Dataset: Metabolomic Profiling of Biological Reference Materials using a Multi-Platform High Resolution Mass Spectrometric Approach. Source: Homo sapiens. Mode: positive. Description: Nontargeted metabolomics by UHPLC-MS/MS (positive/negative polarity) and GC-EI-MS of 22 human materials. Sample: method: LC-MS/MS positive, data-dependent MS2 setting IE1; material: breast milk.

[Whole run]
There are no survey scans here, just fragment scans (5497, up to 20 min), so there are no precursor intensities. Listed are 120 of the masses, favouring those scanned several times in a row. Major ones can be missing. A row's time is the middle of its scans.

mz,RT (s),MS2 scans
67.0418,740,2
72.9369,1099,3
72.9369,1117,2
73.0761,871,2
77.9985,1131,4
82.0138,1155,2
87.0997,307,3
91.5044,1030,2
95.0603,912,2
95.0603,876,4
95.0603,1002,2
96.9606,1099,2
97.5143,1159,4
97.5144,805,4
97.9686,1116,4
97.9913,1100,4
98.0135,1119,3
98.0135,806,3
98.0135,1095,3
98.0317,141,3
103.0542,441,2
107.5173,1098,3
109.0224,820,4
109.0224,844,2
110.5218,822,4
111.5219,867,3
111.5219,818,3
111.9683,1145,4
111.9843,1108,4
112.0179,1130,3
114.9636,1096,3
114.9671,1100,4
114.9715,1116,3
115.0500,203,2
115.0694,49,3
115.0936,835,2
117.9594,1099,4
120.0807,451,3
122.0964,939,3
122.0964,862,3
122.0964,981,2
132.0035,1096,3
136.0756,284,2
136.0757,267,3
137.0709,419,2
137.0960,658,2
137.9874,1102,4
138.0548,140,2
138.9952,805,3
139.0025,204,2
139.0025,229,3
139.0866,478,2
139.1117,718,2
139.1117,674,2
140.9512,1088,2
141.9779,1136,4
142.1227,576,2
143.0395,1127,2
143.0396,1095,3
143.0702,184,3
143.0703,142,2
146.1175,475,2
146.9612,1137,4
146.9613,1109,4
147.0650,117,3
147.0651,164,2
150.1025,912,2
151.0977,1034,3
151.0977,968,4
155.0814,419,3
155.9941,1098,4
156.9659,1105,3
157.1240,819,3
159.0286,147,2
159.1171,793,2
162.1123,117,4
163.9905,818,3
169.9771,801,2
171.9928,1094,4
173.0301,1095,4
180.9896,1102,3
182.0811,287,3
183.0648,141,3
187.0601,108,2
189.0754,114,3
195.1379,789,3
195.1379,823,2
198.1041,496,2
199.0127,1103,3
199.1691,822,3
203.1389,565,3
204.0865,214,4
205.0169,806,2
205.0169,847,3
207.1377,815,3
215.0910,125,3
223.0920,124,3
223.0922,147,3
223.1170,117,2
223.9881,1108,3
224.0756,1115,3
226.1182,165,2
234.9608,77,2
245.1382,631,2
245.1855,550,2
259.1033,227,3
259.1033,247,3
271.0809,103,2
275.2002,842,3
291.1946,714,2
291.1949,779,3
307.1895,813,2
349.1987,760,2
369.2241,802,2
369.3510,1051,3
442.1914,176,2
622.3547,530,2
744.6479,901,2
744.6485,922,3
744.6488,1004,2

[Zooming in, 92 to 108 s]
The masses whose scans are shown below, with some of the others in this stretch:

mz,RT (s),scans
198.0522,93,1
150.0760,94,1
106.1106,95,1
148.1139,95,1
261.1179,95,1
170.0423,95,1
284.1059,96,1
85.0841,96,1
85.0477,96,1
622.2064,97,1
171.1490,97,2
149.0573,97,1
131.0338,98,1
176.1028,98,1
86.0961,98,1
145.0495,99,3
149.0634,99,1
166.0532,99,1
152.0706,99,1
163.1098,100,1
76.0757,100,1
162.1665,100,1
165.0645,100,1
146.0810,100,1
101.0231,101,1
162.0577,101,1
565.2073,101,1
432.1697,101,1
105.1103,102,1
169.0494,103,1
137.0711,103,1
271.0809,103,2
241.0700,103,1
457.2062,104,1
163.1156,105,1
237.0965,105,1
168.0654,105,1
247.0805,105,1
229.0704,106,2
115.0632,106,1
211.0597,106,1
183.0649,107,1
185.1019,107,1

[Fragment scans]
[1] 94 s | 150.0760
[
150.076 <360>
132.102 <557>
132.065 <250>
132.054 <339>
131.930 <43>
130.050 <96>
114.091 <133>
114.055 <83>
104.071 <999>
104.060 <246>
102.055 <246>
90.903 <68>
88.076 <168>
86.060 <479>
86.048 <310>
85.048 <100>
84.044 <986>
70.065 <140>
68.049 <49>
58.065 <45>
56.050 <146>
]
Ion C5H12NO4+, likely [M+H]+ of C5H11NO4; structure open. Confidence 0.99.
Possible structures for C5H11NO4 [M+H]+ (probability): 3-hydroxy-2-(2-hydroxyethylamino)propanoic acid, O=C(O)C(CO)NCCO 0.25; 2-[[(2R)-1,1-dihydroxypropan-2-yl]amino]acetic acid, CC(NCC(=O)O)C(O)O 0.07; 3-hydroxy-2-(hydroxymethylamino)butanoic acid, CC(O)C(NCO)C(=O)O 0.06; other 0.62
Annotated peaks: m/z 56.050 C3H6N+ (C2H6O4 lost); m/z 58.065 C3H8N+ (C2H4O4 lost); m/z 68.049 C4H6N+; m/z 70.065 C4H8N+ (CH4O4 lost); m/z 84.044 C4H6NO+; m/z 86.060 C4H8NO+ (CH2O2 + H2O lost); m/z 88.076 C4H10NO+ (CH2O3 lost); m/z 102.055 C4H8NO2+ (CH4O2 lost); m/z 104.071 C4H10NO2+ (CH2O2 lost); m/z 114.055 C5H8NO2+ (2 H2O lost); m/z 132.065 C5H10NO3+ (H2O lost); m/z 150.076 precursor

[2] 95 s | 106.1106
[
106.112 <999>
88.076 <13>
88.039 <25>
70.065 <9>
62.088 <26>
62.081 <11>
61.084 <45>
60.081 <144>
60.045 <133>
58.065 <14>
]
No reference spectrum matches. No confident formula. Fragments with one fitting formula: 60.081 C3H10N+.

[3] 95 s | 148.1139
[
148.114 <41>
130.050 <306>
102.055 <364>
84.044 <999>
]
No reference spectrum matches. No confident formula.

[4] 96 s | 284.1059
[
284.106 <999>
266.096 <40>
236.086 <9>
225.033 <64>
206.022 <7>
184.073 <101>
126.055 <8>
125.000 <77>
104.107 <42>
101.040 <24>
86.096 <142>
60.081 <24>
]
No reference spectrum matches. No confident formula. Precursor loses H2O to 266.096, C3H9N to 225.033. Fragments with one fitting formula: 126.055 C6H8NO2+, 104.107 C5H14NO+, 86.096 C5H12N+, 60.081 C3H10N+.

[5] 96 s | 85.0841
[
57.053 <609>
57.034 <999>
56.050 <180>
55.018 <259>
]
Ion formula C5H10N+; adduct and structure open. What was isolated is the M+1 isotope of that ion.

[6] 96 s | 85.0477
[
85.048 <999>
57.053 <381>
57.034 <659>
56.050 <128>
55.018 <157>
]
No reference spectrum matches. No confident formula. Precursor loses CO to 57.053.

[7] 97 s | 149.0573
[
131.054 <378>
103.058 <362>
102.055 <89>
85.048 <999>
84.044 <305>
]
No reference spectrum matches. No confident formula. Fragments with one fitting formula: 102.055 C4H8NO2+, 84.044 C4H6NO+.

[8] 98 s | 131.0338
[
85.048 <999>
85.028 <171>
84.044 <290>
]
Ion C5H7O4+, likely [M+H]+ of C5H6O4; structure open. Some main peaks are unassigned, so the spectrum may be mixed.

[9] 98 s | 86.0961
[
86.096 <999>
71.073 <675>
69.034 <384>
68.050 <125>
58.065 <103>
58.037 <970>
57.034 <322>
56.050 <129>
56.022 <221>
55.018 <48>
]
Ion formula C5H12N+; adduct and structure open. Another ion of the same compound would help confirm this.

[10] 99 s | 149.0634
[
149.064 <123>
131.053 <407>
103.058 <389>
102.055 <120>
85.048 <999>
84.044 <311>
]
Best ion formula, uncertain: C5H10NO4+. What was isolated is the M+1 isotope of that ion.

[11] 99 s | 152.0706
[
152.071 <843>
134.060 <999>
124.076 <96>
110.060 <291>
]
Ion formula C8H10NO2+; adduct and structure open. Confidence 1.00.
Annotated peaks: m/z 110.060 C6H8NO+ (C2H2O lost); m/z 124.076 C7H10NO+ (CO lost); m/z 134.060 C8H8NO+ (H2O lost); m/z 152.071 precursor

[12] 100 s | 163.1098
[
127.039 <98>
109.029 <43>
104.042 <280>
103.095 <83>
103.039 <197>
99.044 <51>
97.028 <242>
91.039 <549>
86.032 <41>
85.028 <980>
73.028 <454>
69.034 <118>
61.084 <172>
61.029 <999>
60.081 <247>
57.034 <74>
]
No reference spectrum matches. No confident formula. Fragments with one fitting formula: 69.034 C4H5O+, 61.029 C2H5O2+, 60.081 C3H10N+, 57.034 C3H5O+.

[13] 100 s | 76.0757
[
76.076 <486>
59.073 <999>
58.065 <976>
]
Trimethylamine N-oxide, C[N+](C)(C)[O-]; C3H9NO, [M+H]+. No standard was run. Confidence 0.90.
Possible structures for C3H9NO [M+H]+ (probability): Trimethylamine N-oxide, C[N+](C)(C)[O-] 0.90; other 0.10
Annotated peaks: m/z 58.065 C3H8N+ (H2O lost); m/z 76.076 precursor

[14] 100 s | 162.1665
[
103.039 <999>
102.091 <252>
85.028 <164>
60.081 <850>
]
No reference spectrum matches. No confident formula.

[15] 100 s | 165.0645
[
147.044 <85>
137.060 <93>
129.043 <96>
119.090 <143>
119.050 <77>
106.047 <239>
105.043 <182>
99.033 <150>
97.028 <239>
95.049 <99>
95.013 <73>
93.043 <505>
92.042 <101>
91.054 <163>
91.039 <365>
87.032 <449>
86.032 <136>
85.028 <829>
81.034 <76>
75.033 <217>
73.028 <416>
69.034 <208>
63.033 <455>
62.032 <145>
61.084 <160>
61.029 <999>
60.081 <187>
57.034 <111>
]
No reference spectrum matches. No confident formula. Precursor loses C2H4O2 to 105.043. Fragments with one fitting formula: 137.060 C8H9O2+, 97.028 C5H5O2+, 95.049 C6H7O+, 95.013 C5H3O2+, 91.054 C7H7+, 91.039 C3H7O3+, 85.028 C4H5O2+, 81.034 C5H5O+, 73.028 C3H5O2+, 69.034 C4H5O+, 61.029 C2H5O2+, 57.034 C3H5O+.

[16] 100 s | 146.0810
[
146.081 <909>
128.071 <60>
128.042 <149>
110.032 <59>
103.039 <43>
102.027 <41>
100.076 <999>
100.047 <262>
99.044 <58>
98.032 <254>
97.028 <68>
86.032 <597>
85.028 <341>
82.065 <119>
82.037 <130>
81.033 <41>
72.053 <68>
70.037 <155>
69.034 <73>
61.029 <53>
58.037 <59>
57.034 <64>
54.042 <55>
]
Ion C6H12NO3+, likely [M+H]+ of C6H11NO3; structure open.

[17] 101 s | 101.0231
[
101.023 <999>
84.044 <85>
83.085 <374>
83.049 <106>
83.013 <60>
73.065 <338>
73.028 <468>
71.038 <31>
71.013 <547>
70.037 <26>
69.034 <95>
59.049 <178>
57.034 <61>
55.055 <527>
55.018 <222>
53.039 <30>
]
Best ion formula, uncertain: C4H5O3+.

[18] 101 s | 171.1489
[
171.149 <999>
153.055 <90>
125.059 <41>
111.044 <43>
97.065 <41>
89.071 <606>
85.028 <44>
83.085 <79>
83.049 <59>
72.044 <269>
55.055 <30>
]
Tentatively 3-Cyclohexyl-1,1-dimethylurea, CN(C)C(=O)NC1CCCCC1 or a related isomer (C9H18N2O, [M+H]+). Confidence 0.55.
Possible structures for C9H18N2O [M+H]+ (probability): 3-Cyclohexyl-1,1-dimethylurea, CN(C)C(=O)NC1CCCCC1 0.32; other 0.68
Annotated peaks: m/z 55.055 C4H7+; m/z 72.044 C3H6NO+ (C6H13N lost); m/z 83.049 C5H7O+ (C4H12N2 lost); m/z 83.085 C6H11+ (C3H8N2O lost); m/z 89.071 C3H9N2O+ (C6H10 lost); m/z 97.065 C6H9O+ (C3H10N2 lost); m/z 171.149 precursor

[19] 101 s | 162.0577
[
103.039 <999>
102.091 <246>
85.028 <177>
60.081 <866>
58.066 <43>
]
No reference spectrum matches. No confident formula. Fragments with one fitting formula: 102.091 C5H12NO+, 85.028 C4H5O2+, 60.081 C3H10N+.

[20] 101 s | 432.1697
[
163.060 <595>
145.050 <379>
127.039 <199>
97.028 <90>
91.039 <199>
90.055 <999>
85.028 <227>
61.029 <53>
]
Best ion formula, uncertain: C15H30NO13+. Confidence 0.58.
Annotated peaks: m/z 61.029 C2H5O2+; m/z 85.028 C4H5O2+; m/z 91.039 C3H7O3+; m/z 97.028 C5H5O2+; m/z 127.039 C6H7O3+; m/z 145.050 C6H9O4+; m/z 163.060 C6H11O5+

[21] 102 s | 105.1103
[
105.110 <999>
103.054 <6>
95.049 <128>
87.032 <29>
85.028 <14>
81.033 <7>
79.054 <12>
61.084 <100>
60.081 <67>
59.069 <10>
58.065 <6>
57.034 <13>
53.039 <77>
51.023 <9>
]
Best ion formula, uncertain: C5H14NO+. What was isolated is the M+1 isotope of that ion.

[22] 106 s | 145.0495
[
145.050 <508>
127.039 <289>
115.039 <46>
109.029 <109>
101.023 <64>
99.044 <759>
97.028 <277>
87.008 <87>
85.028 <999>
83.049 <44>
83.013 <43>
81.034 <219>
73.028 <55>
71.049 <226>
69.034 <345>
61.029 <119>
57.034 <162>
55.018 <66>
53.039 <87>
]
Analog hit: Monomethyl glutaric acid | COC(=O)CCCC(=O)O | [M+H-H2O]+ | delta +15.9949 | +O. That gives C6H9O4+. Reads as an extra oxygen (hydroxylated or oxidized form). Treat the relationship as a lead only.
Annotated peaks: m/z 53.039 C4H5+ (C2H4O4 lost); m/z 55.018 C3H3O+ (C3H6O3 lost); m/z 57.034 C3H5O+ (C3H4O3 lost); m/z 61.029 C2H5O2+ (C4H4O2 lost); m/z 69.034 C4H5O+ (C2H4O3 lost); m/z 71.049 C4H7O+ (C2H2O3 lost); m/z 73.028 C3H5O2+ (C3H4O2 lost); m/z 81.034 C5H5O+ (CH2O2 + H2O lost); m/z 83.049 C5H7O+ (CH2O3 lost); m/z 85.028 C4H5O2+ (C2H4O2 lost); m/z 97.028 C5H5O2+ (CH4O2 lost); m/z 99.044 C5H7O2+ (CH2O2 lost); m/z 101.023 C4H5O3+ (C2H4O lost); m/z 115.039 C5H7O3+ (CH2O lost); m/z 127.039 C6H7O3+ (H2O lost); m/z 145.050 precursor

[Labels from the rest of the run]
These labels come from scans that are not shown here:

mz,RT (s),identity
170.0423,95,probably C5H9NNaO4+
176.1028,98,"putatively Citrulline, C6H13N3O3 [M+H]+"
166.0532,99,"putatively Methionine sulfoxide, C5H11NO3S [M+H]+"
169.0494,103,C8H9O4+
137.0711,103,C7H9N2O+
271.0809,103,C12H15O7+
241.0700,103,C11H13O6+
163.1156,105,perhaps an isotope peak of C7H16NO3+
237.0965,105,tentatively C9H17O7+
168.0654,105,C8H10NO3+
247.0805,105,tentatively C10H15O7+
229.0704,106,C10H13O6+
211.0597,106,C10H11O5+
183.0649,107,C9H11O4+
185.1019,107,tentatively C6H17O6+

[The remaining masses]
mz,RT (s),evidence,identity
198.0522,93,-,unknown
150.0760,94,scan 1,probably C5H11NO4 [M+H]+
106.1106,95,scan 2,unknown
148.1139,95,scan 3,unknown
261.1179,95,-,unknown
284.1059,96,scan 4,unknown
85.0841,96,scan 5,perhaps an isotope peak of C5H10N+
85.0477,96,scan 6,unknown
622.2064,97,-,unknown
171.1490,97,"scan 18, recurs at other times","tentatively 3-Cyclohexyl-1,1-dimethylurea or an isomer, C9H18N2O [M+H]+ (perhaps background, or a peak's tail)"
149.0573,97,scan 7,unknown
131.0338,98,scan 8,probably C5H6O4 [M+H]+ (the spectrum may be mixed)
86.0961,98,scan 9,probably C5H12N+
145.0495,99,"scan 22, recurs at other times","C6H9O4+ (perhaps background, or a peak's tail)"
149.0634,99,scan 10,perhaps an isotope peak of C5H10NO4+
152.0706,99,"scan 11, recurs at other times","C8H10NO2+ (perhaps background, or a peak's tail)"
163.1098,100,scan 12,unknown
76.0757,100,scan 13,"Trimethylamine N-oxide, C3H9NO [M+H]+"
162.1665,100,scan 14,unknown
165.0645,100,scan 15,unknown
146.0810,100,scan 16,probably C6H11NO3 [M+H]+
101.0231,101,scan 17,tentatively C4H5O3+
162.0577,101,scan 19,unknown
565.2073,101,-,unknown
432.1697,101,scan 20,tentatively C15H30NO13+
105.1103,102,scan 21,perhaps an isotope peak of C5H14NO+
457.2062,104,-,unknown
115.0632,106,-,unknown